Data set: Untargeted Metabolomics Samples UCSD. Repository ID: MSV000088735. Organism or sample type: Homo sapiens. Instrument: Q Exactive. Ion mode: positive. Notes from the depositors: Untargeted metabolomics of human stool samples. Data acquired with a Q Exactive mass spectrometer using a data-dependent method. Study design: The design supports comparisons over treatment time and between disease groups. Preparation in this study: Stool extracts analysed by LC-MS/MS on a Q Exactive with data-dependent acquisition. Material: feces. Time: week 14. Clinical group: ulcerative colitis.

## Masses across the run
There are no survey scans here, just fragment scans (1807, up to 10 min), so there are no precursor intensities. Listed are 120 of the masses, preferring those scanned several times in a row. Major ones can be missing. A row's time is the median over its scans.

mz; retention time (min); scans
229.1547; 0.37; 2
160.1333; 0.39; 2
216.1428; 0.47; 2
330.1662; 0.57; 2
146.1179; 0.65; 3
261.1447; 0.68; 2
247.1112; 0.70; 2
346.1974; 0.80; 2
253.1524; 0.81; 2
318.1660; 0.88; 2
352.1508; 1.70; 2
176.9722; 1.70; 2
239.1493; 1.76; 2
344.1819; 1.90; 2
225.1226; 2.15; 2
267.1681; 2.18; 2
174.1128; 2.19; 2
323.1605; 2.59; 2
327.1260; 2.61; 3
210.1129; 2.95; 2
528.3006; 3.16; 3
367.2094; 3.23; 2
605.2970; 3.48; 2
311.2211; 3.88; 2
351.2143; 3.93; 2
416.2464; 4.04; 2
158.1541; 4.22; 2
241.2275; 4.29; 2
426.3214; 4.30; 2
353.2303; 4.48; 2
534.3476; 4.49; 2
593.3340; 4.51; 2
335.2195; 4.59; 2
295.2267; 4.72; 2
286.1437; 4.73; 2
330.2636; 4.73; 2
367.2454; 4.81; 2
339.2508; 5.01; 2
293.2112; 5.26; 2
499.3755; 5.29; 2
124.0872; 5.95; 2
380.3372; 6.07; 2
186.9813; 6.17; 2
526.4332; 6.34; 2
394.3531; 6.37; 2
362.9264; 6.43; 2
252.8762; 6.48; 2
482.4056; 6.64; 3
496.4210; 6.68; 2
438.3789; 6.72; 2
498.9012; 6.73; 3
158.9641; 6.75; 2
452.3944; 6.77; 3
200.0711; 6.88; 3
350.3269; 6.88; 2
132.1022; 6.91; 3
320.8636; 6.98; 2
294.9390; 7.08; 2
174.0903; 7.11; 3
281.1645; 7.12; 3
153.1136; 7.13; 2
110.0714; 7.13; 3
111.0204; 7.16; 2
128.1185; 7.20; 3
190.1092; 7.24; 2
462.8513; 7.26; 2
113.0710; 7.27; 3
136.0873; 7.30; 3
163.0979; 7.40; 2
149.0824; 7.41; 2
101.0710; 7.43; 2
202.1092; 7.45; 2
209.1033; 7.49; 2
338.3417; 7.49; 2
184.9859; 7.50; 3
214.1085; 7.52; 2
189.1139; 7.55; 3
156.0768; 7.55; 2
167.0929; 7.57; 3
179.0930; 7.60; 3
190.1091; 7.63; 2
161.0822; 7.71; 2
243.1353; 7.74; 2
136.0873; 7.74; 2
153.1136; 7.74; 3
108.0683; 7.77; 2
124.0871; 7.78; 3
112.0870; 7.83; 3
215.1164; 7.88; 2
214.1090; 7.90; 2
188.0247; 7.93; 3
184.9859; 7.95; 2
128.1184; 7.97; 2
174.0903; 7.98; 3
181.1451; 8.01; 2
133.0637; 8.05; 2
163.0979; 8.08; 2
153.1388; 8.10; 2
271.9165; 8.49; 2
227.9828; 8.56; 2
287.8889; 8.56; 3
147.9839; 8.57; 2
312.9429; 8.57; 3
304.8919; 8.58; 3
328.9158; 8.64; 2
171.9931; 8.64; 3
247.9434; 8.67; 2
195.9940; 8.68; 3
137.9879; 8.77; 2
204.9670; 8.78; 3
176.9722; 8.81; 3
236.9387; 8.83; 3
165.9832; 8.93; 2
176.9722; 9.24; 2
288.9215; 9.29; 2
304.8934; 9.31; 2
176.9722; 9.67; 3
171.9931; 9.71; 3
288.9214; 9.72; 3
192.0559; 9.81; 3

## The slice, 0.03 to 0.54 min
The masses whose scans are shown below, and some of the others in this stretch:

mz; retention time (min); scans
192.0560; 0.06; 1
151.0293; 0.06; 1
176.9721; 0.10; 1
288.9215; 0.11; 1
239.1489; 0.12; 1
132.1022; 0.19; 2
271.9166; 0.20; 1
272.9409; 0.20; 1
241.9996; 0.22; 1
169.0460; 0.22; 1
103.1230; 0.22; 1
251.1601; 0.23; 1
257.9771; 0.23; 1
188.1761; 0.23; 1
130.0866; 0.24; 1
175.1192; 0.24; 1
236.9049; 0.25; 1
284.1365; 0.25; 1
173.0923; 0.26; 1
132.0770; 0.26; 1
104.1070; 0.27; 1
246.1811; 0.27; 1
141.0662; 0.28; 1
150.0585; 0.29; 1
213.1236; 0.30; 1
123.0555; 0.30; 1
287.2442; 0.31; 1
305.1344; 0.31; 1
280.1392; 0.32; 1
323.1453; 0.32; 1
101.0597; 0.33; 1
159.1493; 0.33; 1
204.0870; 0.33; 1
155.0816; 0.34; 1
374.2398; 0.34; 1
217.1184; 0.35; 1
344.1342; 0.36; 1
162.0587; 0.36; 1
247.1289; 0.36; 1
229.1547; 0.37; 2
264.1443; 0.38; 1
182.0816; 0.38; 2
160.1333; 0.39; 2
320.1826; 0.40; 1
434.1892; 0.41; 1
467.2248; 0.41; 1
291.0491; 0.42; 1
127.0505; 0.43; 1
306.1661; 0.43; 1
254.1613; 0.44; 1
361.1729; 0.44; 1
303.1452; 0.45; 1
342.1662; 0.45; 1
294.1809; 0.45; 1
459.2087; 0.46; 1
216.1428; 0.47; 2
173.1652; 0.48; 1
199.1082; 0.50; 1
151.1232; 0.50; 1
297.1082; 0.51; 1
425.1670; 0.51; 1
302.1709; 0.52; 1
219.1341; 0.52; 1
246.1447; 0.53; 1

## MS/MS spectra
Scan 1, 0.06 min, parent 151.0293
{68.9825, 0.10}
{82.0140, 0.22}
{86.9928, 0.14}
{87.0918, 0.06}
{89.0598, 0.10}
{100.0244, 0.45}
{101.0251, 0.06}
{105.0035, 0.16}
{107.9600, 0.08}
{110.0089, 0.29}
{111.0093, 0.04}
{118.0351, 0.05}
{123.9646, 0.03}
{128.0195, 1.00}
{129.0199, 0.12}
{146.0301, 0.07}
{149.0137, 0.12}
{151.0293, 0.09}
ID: Fragments with one fitting formula: 89.0598 C4H9O2+.

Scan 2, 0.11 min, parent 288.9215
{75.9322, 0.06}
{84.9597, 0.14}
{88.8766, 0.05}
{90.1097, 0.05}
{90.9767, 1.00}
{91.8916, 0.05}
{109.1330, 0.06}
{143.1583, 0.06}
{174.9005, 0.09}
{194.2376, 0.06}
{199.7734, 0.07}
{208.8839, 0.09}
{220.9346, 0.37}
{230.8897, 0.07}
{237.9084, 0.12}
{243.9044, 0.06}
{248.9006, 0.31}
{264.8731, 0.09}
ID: Likely inorganic or metal-containing ion. A better scan would help confirm this.

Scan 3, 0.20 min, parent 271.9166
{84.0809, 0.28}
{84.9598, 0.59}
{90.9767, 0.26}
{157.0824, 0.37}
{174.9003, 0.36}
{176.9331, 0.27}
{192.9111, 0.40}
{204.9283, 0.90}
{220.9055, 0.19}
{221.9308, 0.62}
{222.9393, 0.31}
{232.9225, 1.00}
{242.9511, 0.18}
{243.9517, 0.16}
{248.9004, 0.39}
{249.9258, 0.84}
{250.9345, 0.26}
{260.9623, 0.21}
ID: Likely inorganic or metal-containing ion. A better scan would help confirm this.

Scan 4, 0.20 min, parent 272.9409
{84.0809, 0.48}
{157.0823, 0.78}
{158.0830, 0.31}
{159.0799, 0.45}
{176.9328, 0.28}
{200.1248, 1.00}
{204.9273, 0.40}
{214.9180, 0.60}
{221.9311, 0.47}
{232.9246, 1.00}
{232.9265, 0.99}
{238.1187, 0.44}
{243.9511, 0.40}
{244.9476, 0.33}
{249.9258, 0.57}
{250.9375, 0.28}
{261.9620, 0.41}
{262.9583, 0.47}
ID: Likely inorganic or metal-containing ion.

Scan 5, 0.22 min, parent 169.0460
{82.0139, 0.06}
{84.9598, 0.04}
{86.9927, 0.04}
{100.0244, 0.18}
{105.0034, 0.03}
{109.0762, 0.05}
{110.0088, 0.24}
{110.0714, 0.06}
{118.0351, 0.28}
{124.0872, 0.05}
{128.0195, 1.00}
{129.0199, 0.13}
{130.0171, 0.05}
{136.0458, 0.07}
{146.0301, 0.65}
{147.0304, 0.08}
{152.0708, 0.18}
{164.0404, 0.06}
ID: Likely magnesium adduct ion: MgC5H9N2O3+. A better scan would help confirm this.

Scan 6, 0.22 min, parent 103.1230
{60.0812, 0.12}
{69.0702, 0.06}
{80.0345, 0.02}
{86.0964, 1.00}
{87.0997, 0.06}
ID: Ion C5H15N2+, likely [M+H]+ of C5H14N2; structure open. Class: Organonitrogen compounds.
Fragment ions: 86.0964 C5H12N+ (loss of NH3) | 60.0812 C3H10N+ (loss of C2H5N)
Ranked candidates for C5H14N2 [M+H]+: Cadaverine, NCCCCCN: 47% | something else: 53%

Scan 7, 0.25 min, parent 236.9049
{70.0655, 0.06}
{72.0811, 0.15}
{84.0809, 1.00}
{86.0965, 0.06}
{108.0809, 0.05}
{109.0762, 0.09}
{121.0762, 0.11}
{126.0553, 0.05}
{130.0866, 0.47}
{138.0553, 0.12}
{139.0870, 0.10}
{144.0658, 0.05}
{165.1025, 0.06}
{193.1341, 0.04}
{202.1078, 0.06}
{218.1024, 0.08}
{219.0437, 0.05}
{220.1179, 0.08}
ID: Unknown.

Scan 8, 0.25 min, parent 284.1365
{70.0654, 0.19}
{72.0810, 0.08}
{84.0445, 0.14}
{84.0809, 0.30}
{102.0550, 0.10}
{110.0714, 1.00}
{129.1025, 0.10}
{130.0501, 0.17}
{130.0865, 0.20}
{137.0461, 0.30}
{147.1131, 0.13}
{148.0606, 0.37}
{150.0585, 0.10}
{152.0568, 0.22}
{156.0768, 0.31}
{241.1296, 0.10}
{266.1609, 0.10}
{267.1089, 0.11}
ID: Ion C11H18N5O4+, likely [M+H]+ of C11H17N5O4; structure open. Class: Carboxylic acids and derivatives.
Fragment ions: 267.1089 C11H15N4O4+ (loss of NH3) | 241.1296 C10H17N4O3+ (loss of HNCO) | 156.0768 C6H10N3O2+ | 152.0568 C5H6N5O+ | 148.0606 C5H10NO4+ | 147.1131 C6H15N2O2+ | 137.0461 C5H5N4O+ | 130.0865 C6H12NO2+ | 130.0501 C5H8NO3+ | 129.1025 C6H13N2O+ | 110.0714 C5H8N3+ | 102.0550 C4H8NO2+ | 84.0809 C5H10N+ | 84.0445 C4H6NO+ | 72.0810 C4H10N+ | 70.0654 C4H8N+
Ranked candidates for C11H17N5O4 [M+H]+: Histidylglutamine, NC(=O)CCC(NC(=O)C(N)Cc1c[nH]cn1)C(=O)O: 10% | glutaminylhistidine, NC(=O)CCC(N)C(=O)NC(Cc1cnc[nH]1)C(=O)O: 5% | something else: 85%

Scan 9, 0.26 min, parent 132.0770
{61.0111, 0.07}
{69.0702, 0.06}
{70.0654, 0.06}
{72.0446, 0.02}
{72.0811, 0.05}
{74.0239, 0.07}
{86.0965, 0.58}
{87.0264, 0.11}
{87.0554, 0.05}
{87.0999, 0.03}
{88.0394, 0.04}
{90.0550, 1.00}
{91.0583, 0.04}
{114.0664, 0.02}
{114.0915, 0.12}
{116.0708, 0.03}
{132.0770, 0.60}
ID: Likely Creatine, CN(CC(=O)O)C(=N)N (C4H9N3O2, [M+H]+). Class: Carboxylic acids and derivatives.
Fragment ions: 132.0770 C4H10N3O2+ precursor | 90.0550 C3H8NO2+ (loss of CH2N2) | 87.0554 C3H7N2O+ (loss of CH3NO) | 74.0239 C2H4NO2+ (loss of C2H6N2)
Ranked candidates for C4H9N3O2 [M+H]+: Creatine, CN(CC(=O)O)C(=N)N: 87% | something else: 13%

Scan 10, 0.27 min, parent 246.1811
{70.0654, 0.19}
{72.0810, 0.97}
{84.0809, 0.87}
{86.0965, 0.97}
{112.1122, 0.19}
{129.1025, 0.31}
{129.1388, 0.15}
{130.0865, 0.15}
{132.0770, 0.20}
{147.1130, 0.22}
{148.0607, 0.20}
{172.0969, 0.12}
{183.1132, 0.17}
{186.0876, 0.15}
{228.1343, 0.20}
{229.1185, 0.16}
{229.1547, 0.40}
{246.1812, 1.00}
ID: Ion C11H24N3O3+, likely [M+H]+ of C11H23N3O3; structure open. Class: Carboxylic acids and derivatives.
Fragment ions: 246.1812 C11H24N3O3+ precursor | 229.1547 C11H21N2O3+ (loss of NH3) | 183.1132 C9H15N2O2+ | 172.0969 C8H14NO3+ (loss of C3H10N2) | 147.1130 C6H15N2O2+ (loss of C5H9NO) | 132.0770 C4H10N3O2+ | 130.0865 C6H12NO2+ | 129.1388 C7H17N2+ | 129.1025 C6H13N2O+ | 112.1122 C7H14N+ | 86.0965 C5H12N+ | 84.0809 C5H10N+ | 72.0810 C4H10N+ | 70.0654 C4H8N+
Ranked candidates for C11H23N3O3 [M+H]+: N8-succinylspermidine, NCCCNCCCCNC(=O)CCC(=O)O: 45% | something else: 55%

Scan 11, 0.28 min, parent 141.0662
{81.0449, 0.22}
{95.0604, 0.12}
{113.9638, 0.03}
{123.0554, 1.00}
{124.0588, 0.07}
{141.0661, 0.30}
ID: [M+H]+ of C6H8N2O2; best candidate, uncertain: imidazole propionate, O=C(O)CCc1c[nH]cn1. Class: Azoles.
Fragment ions: 141.0661 C6H9N2O2+ precursor | 123.0554 C6H7N2O+ (loss of H2O) | 95.0604 C5H7N2+ (loss of CH2O2) | 81.0449 C4H5N2+ (loss of C2H4O2)
Ranked candidates for C6H8N2O2 [M+H]+: imidazole propionate, O=C(O)CCc1c[nH]cn1: 53% | 2-(1,2-dihydropyrazin-2-yl)acetic acid, O=C(O)CC1C=NC=CN1: 5% | something else: 42%

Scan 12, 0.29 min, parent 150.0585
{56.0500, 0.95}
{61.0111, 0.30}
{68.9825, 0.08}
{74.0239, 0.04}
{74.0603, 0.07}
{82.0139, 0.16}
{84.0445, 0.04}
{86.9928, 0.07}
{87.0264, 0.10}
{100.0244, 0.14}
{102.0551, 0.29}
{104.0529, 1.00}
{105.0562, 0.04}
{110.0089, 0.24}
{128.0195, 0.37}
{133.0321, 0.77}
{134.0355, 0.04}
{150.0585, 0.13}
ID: Level 2: Methionine | C5H11NO2S | [M+H]+ | CSCCC(N)C(=O)O. Class: Carboxylic acids and derivatives.
Fragment ions: 150.0585 C5H12NO2S+ precursor | 133.0321 C5H9O2S+ (loss of NH3) | 104.0529 C4H10NS+ (loss of CH2O2) | 102.0551 C4H8NO2+ (loss of CH4S) | 87.0264 C4H7S+ (loss of CH5NO2) | 84.0445 C4H6NO+ | 74.0603 C3H8NO+ (loss of C2H4OS) | 74.0239 C2H4NO2+ (loss of C3H8S) | 61.0111 C2H5S+ (loss of C3H7NO2) | 56.0500 C3H6N+ (loss of C2H6O2S)

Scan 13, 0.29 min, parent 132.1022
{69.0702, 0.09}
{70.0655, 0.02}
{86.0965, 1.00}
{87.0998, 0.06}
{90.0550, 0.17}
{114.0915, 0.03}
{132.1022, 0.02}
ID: Tentatively Leucine, CC(C)CC(N)C(=O)O or a related isomer (C6H13NO2, [M+H]+). Class: Carboxylic acids and derivatives.
Fragment ions: 132.1022 C6H14NO2+ precursor | 90.0550 C3H8NO2+ (loss of C3H6) | 86.0965 C5H12N+ (loss of CH2O2) | 69.0702 C5H9+ (loss of CH5NO2)

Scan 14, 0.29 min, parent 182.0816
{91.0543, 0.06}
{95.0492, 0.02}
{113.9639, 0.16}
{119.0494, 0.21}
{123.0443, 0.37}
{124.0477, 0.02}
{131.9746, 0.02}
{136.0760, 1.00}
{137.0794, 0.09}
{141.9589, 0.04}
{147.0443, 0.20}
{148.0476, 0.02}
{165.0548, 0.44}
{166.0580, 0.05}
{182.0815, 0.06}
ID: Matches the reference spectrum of Tyrosine. Formula C9H11NO3, ion [M+H]+, structure NC(Cc1ccc(O)cc1)C(=O)O. (Organic acids and derivatives / Carboxylic acids and derivatives).
Fragment ions: 182.0815 C9H12NO3+ precursor | 165.0548 C9H9O3+ (loss of NH3) | 147.0443 C9H7O2+ (loss of H2O + NH3) | 136.0760 C8H10NO+ (loss of CH2O2) | 123.0443 C7H7O2+ (loss of C2H5NO) | 119.0494 C8H7O+ (loss of CH5NO2) | 95.0492 C6H7O+ (loss of C3H5NO2) | 91.0543 C7H7+ (loss of C2H5NO3)

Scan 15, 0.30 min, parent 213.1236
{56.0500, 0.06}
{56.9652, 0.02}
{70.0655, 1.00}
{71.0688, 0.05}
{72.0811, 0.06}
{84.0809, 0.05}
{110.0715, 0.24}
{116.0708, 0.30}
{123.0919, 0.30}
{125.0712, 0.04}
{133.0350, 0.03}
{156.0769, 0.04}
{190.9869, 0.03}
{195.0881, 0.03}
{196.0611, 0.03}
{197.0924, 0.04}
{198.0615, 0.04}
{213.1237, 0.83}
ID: Ion C10H17N2O3+, likely [M+H]+ of C10H16N2O3; structure open. Class: Carboxylic acids and derivatives.
Fragment ions: 213.1237 C10H17N2O3+ precursor | 123.0919 C7H11N2+ (loss of C3H6O3) | 116.0708 C5H10NO2+ (loss of C5H7NO) | 84.0809 C5H10N+ | 72.0811 C4H10N+ | 70.0655 C4H8N+ | 56.0500 C3H6N+
Ranked candidates for C10H16N2O3 [M+H]+: Pro-Pro, O=C(O)C1CCCN1C(=O)C1CCCN1: 41% | something else: 59%

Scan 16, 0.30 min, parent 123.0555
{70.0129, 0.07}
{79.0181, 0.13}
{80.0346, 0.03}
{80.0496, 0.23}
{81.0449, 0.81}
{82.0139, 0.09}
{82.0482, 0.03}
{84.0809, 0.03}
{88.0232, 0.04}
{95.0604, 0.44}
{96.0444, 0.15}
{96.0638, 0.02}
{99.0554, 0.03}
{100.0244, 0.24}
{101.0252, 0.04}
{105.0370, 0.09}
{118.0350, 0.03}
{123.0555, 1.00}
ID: Ion C6H7N2O+, likely [M+H]+ of C6H6N2O; structure open.
Fragment ions: 123.0555 C6H7N2O+ precursor | 96.0444 C5H6NO+ (loss of HCN) | 95.0604 C5H7N2+ (loss of CO) | 81.0449 C4H5N2+ (loss of C2H2O) | 80.0496 C5H6N+ (loss of HNCO) | 79.0181 C5H3O+ (loss of CH4N2)
Ranked candidates: 2-Acetylpyrazine, CC(=O)c1cnccn1 as [M+H]+: 40% | imidazole propionate, O=C(O)CCc1c[nH]cn1 as [M+H-H2O]+: 7% | something else: 53%

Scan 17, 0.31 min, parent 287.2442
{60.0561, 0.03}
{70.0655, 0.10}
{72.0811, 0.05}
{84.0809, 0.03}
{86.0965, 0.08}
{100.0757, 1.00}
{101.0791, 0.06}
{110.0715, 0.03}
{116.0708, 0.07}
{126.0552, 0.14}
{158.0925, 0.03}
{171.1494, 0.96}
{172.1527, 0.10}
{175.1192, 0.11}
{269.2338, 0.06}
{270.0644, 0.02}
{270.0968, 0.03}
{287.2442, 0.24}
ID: Likely N1,N12-Diacetylspermine, CC(=O)NCCCNCCCCNCCCNC(C)=O (C14H30N4O2, [M+H]+). Class: Carboximidic acids and derivatives.
Fragment ions: 287.2442 C14H31N4O2+ precursor | 269.2338 C14H29N4O+ (loss of H2O) | 175.1192 C6H15N4O2+ | 171.1494 C9H19N2O+ (*CCCCNCCCNC(C)=O) | 126.0552 C6H8NO2+ | 116.0708 C5H10NO2+ | 100.0757 C5H10NO+ (*CCCNC(C)=O) | 86.0965 C5H12N+ | 72.0811 C4H10N+ | 70.0655 C4H8N+
Ranked candidates for C14H30N4O2 [M+H]+: N1,N12-Diacetylspermine, CC(=O)NCCCNCCCCNCCCNC(C)=O: 71% | something else: 29%

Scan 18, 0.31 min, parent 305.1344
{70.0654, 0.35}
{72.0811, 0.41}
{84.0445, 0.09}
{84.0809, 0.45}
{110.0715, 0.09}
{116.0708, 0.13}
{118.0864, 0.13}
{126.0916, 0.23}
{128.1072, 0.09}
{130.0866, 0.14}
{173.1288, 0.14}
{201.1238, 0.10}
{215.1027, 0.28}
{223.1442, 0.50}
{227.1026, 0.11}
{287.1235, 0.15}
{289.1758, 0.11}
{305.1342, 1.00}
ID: The ion is C12H21N2O7+.
Fragment ions: 305.1342 C12H21N2O7+ precursor | 287.1235 C12H19N2O6+ (loss of H2O) | 227.1026 C10H15N2O4+ (loss of C2H6O3) | 215.1027 C9H15N2O4+ (loss of C3H6O3) | 201.1238 C9H17N2O3+ | 173.1288 C8H17N2O2+ | 130.0866 C6H12NO2+ | 128.1072 C7H14NO+ | 126.0916 C7H12NO+ | 118.0864 C5H12NO2+ | 116.0708 C5H10NO2+ | 84.0809 C5H10N+ | 84.0445 C4H6NO+ | 72.0811 C4H10N+ | 70.0654 C4H8N+

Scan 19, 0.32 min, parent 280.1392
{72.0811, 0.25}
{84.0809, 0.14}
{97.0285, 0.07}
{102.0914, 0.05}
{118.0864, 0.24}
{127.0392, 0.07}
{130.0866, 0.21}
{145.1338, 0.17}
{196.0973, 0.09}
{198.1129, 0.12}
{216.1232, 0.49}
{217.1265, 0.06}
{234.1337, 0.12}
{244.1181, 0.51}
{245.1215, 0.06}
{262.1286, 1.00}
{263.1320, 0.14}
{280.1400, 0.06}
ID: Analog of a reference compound (CC(C)(C)C(N)C(=O)OCC(=O)C(O)C(O)C(O)CO); mass difference -14.0157, -CH2. (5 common, 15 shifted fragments) That gives C11H21NO7 ([M+H]+). The scaffold is a hypothesis.
Fragment ions: 280.1400 C11H22NO7+ precursor | 262.1286 C11H20NO6+ (loss of H2O) | 244.1181 C11H18NO5+ (loss of 2 H2O) | 234.1337 C10H20NO5+ (loss of CH2O2) | 216.1232 C10H18NO4+ (loss of CH2O2 + H2O) | 198.1129 C10H16NO3+ | 196.0973 C10H14NO3+ | 130.0866 C6H12NO2+ | 118.0864 C5H12NO2+ | 102.0914 C5H12NO+ | 97.0285 C5H5O2+ | 84.0809 C5H10N+ | 72.0811 C4H10N+

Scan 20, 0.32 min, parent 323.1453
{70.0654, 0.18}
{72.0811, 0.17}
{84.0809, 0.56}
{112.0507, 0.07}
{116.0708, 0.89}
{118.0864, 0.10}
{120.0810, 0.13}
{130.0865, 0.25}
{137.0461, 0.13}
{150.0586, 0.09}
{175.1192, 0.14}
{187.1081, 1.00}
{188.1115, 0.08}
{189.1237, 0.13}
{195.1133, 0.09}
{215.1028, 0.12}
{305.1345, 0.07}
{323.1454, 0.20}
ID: Ion formula probably C12H23N2O8+. Another ion of the same compound would help confirm this.
Fragment ions: 323.1454 C12H23N2O8+ precursor | 305.1345 C12H21N2O7+ (loss of H2O) | 215.1028 C9H15N2O4+ | 195.1133 C10H15N2O2+ | 189.1237 C8H17N2O3+ | 187.1081 C8H15N2O3+ | 130.0865 C6H12NO2+ | 120.0810 C8H10N+ | 118.0864 C5H12NO2+ | 116.0708 C5H10NO2+ | 84.0809 C5H10N+ | 72.0811 C4H10N+ | 70.0654 C4H8N+

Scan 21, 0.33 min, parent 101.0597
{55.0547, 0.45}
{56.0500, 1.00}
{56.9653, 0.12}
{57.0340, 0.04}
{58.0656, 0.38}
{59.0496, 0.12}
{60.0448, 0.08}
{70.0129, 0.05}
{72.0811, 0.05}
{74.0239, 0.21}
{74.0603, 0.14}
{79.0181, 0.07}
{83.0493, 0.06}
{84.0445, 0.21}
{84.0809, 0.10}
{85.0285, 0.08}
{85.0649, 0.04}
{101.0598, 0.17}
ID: Precursor loses C2H2O to 59.0496, CH2O2 to 55.0547. Fragments with one fitting formula: 85.0285 C4H5O2+, 83.0493 C5H7O+, 60.0448 C2H6NO+, 59.0496 C3H7O+, 56.0500 C3H6N+, 55.0547 C4H7+.

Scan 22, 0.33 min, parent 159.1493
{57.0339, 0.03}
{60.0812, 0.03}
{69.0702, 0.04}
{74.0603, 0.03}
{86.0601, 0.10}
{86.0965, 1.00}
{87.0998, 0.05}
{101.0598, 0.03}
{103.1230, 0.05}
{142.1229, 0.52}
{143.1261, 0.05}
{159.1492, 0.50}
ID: C3:0 Cadaverine, C8H18N2O, [M+H]+, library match (level 2). SMILES CCC(=O)NCCCCCN.
Fragment ions: 159.1492 C8H19N2O+ precursor | 142.1229 C8H16NO+ (loss of NH3) | 103.1230 C5H15N2+ (*NCCCCCN) | 86.0965 C5H12N+ (*CCCCCN) | 86.0601 C4H8NO+ (*CNC(=O)CC) | 74.0603 C3H8NO+ (loss of C5H11N) | 69.0702 C5H9+ (loss of C3H10N2O) | 60.0812 C3H10N+ (loss of C5H9NO) | 57.0339 C3H5O+

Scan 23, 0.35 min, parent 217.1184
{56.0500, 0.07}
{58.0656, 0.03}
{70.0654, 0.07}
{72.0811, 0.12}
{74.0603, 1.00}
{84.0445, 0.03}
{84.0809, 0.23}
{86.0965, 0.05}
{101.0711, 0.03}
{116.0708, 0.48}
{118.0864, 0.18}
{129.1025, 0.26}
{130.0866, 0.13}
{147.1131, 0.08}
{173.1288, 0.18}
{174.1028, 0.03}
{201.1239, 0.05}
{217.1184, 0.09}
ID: C9H16N2O4, [M+H]+: H-thr-pro-oh or an isomer (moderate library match). CC(O)C(N)C(=O)N1CCCC1C(=O)O. Class: Organic acids and derivatives > Carboxylic acids and derivatives.
Fragment ions: 217.1184 C9H17N2O4+ precursor | 147.1131 C6H15N2O2+ (loss of C3H2O2) | 130.0866 C6H12NO2+ (loss of C3H5NO2) | 129.1025 C6H13N2O+ (loss of C3H4O3) | 116.0708 C5H10NO2+ | 101.0711 C4H9N2O+ | 86.0965 C5H12N+ | 84.0809 C5H10N+ | 84.0445 C4H6NO+ | 74.0603 C3H8NO+ | 72.0811 C4H10N+ | 70.0654 C4H8N+ | 58.0656 C3H8N+ | 56.0500 C3H6N+

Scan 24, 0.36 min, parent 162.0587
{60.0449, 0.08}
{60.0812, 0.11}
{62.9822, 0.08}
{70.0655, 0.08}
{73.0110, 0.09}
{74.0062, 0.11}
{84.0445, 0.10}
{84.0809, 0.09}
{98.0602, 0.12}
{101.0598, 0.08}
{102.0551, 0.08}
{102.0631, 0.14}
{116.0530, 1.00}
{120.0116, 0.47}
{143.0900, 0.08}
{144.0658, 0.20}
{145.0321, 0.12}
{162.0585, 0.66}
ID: Ion C6H12NO2S+, likely [M+H]+ of C6H11NO2S; structure open. Class: Carboxylic acids and derivatives.
Fragment ions: 162.0585 C6H12NO2S+ precursor | 145.0321 C6H9O2S+ (loss of NH3) | 120.0116 C3H6NO2S+ (loss of C3H6) | 116.0530 C5H10NS+ (loss of CH2O2) | 102.0551 C4H8NO2+ (loss of C2H4S) | 101.0598 C5H9O2+ (loss of CH3NS) | 98.0602 C5H8NO+ (loss of CH4OS) | 84.0809 C5H10N+ (loss of CH2O2S) | 84.0445 C4H6NO+ (loss of C2H6OS) | 74.0062 C2H4NS+ (loss of C4H8O2) | 73.0110 C3H5S+ (loss of C3H7NO2) | 70.0655 C4H8N+ (loss of C2H4O2S) | 60.0812 C3H10N+ | 60.0449 C2H6NO+
Ranked candidates for C6H11NO2S [M+H]+: S-allyl-L-cysteine, C=CCSCC(N)C(=O)O: 31% | 6-methylthiomorpholine-3-carboxylic acid, CC1CNC(C(=O)O)CS1: 4% | something else: 65%

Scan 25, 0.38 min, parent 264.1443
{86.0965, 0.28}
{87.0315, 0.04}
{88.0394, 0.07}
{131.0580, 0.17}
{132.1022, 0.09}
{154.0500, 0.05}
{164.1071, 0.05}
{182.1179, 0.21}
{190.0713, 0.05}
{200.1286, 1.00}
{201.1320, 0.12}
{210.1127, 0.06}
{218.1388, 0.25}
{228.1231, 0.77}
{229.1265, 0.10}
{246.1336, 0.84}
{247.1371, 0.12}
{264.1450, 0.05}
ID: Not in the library, but it fragments like a known compound (CC(C)CC(NC(C=O)C(O)C(O)C(O)CO)C(=O)O) offset by -30.0106 = -CH2O. 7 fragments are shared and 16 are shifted. That gives C11H21NO6 ([M+H]+). The formula is firmer than the structure.
Fragment ions: 264.1450 C11H22NO6+ precursor | 246.1336 C11H20NO5+ (loss of H2O) | 228.1231 C11H18NO4+ (loss of 2 H2O) | 218.1388 C10H20NO4+ (loss of CH2O2) | 210.1127 C11H16NO3+ (loss of 3 H2O) | 200.1286 C10H18NO3+ (loss of CH2O2 + H2O) | 190.0713 C7H12NO5+ (loss of C4H10O) | 182.1179 C10H16NO2+ | 164.1071 C10H14NO+ | 132.1022 C6H14NO2+ | 88.0394 C3H6NO2+ | 86.0965 C5H12N+

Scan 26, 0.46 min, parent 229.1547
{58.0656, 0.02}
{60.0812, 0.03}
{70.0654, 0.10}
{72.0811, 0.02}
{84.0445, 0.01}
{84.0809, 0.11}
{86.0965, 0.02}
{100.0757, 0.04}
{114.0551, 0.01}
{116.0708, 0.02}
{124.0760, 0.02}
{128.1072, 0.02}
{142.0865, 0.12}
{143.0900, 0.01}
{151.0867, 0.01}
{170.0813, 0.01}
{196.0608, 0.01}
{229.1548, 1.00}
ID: [M]+ of C11H21N2O3; best candidate, uncertain: Tmap, CC(C(=O)N1CCCC1C(=O)[O-])[N+](C)(C)C. Class: Carboxylic acids and derivatives.
Fragment ions: 229.1548 C11H21N2O3+ precursor | 170.0813 C8H12NO3+ (loss of C3H9N) | 151.0867 C8H11N2O+ | 142.0865 C7H12NO2+ (loss of C4H9NO) | 128.1072 C7H14NO+ | 124.0760 C7H10NO+ | 116.0708 C5H10NO2+ | 114.0551 C5H8NO2+ | 100.0757 C5H10NO+ | 86.0965 C5H12N+ | 84.0809 C5H10N+ | 84.0445 C4H6NO+ | 72.0811 C4H10N+ | 70.0654 C4H8N+ | 60.0812 C3H10N+ | 58.0656 C3H8N+
Ranked candidates for C11H20N2O3 [M]+: Tmap, CC(C(=O)N1CCCC1C(=O)[O-])[N+](C)(C)C: 65% | something else: 35%

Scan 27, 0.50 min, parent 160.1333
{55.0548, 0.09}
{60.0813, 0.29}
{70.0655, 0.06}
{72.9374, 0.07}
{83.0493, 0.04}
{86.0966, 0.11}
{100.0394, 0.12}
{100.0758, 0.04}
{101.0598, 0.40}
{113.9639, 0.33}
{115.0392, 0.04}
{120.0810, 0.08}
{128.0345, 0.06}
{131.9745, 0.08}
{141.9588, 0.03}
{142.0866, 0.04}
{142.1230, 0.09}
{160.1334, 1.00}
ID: The ion is C8H18NO2+.
Fragment ions: 160.1334 C8H18NO2+ precursor | 142.1230 C8H16NO+ (loss of H2O) | 101.0598 C5H9O2+ (loss of C3H9N) | 100.0758 C5H10NO+ (loss of C3H8O) | 86.0966 C5H12N+ (loss of C3H6O2) | 83.0493 C5H7O+ | 70.0655 C4H8N+ (loss of C4H10O2) | 60.0813 C3H10N+ | 55.0548 C4H7+

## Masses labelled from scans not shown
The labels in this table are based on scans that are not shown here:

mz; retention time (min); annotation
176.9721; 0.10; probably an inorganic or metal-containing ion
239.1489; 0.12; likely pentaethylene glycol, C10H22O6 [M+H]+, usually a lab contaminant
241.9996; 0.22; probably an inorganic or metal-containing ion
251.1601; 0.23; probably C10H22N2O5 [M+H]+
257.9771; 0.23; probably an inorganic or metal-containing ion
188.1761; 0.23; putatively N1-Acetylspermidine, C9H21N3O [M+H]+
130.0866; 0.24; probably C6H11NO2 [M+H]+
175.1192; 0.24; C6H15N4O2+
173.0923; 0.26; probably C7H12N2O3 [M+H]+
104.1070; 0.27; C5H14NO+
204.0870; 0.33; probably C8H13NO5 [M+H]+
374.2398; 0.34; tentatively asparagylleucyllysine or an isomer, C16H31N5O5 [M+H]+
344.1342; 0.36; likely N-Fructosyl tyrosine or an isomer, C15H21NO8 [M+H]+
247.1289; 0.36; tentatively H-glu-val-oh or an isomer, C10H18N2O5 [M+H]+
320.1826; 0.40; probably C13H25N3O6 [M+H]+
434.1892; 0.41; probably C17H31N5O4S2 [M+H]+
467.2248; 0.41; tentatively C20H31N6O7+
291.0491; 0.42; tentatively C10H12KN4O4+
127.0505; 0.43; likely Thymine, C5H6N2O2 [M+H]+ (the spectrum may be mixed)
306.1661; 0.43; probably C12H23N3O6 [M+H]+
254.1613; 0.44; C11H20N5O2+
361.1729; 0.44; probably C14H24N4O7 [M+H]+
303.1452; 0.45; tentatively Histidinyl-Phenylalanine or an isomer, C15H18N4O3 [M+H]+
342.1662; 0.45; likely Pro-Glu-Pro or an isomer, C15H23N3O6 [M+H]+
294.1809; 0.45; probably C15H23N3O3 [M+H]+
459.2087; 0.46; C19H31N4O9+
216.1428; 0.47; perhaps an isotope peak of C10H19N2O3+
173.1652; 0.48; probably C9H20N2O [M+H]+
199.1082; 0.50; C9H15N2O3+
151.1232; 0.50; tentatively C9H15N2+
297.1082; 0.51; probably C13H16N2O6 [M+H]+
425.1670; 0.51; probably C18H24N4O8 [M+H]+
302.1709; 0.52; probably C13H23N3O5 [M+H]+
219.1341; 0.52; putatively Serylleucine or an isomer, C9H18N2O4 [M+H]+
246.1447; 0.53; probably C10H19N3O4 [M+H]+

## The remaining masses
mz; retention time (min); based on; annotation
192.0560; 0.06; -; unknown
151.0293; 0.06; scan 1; unknown
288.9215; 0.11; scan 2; probably an inorganic or metal-containing ion
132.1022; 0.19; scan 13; tentatively Leucine or an isomer, C6H13NO2 [M+H]+
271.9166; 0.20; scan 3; probably an inorganic or metal-containing ion
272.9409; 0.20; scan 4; probably an inorganic or metal-containing ion
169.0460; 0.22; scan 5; probably a magnesium adduct ion
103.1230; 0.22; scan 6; probably C5H14N2 [M+H]+
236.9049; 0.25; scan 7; unknown
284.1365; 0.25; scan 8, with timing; probably C11H17N5O4 [M+H]+, though it may just be [M+K]+ of the molecule that gives 246.1811 (C11H23N3O3)
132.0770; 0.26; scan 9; likely Creatine, C4H9N3O2 [M+H]+
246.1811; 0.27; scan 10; probably C11H23N3O3 [M+H]+
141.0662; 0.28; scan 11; tentatively imidazole propionate, C6H8N2O2 [M+H]+
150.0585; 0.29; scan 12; putatively Methionine, C5H11NO2S [M+H]+
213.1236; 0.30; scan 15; probably C10H16N2O3 [M+H]+
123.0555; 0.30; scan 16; probably C6H6N2O [M+H]+
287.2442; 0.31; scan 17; likely N1,N12-Diacetylspermine, C14H30N4O2 [M+H]+
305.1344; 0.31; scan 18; C12H21N2O7+
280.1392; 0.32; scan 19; probably C11H21NO7 [M+H]+
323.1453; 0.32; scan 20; tentatively C12H23N2O8+
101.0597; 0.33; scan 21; unknown
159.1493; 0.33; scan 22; putatively C3:0 Cadaverine, C8H18N2O [M+H]+
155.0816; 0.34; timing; probably [M+H-H2O]+ of the molecule that gives 173.0923 (C7H12N2O3)
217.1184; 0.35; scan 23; tentatively H-thr-pro-oh or an isomer, C9H16N2O4 [M+H]+
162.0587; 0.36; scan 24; probably C6H11NO2S [M+H]+
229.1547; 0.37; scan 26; tentatively Tmap, C11H21N2O3 [M]+
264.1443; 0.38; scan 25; probably C11H21NO6 [M+H]+
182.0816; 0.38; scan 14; putatively Tyrosine, C9H11NO3 [M+H]+
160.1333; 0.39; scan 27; C8H18NO2+

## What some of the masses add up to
- At 0.26 min, 2 masses probably come from one molecule, C7H12N2O3: 173.0923 [M+H]+ and 155.0816 [M+H-H2O]+.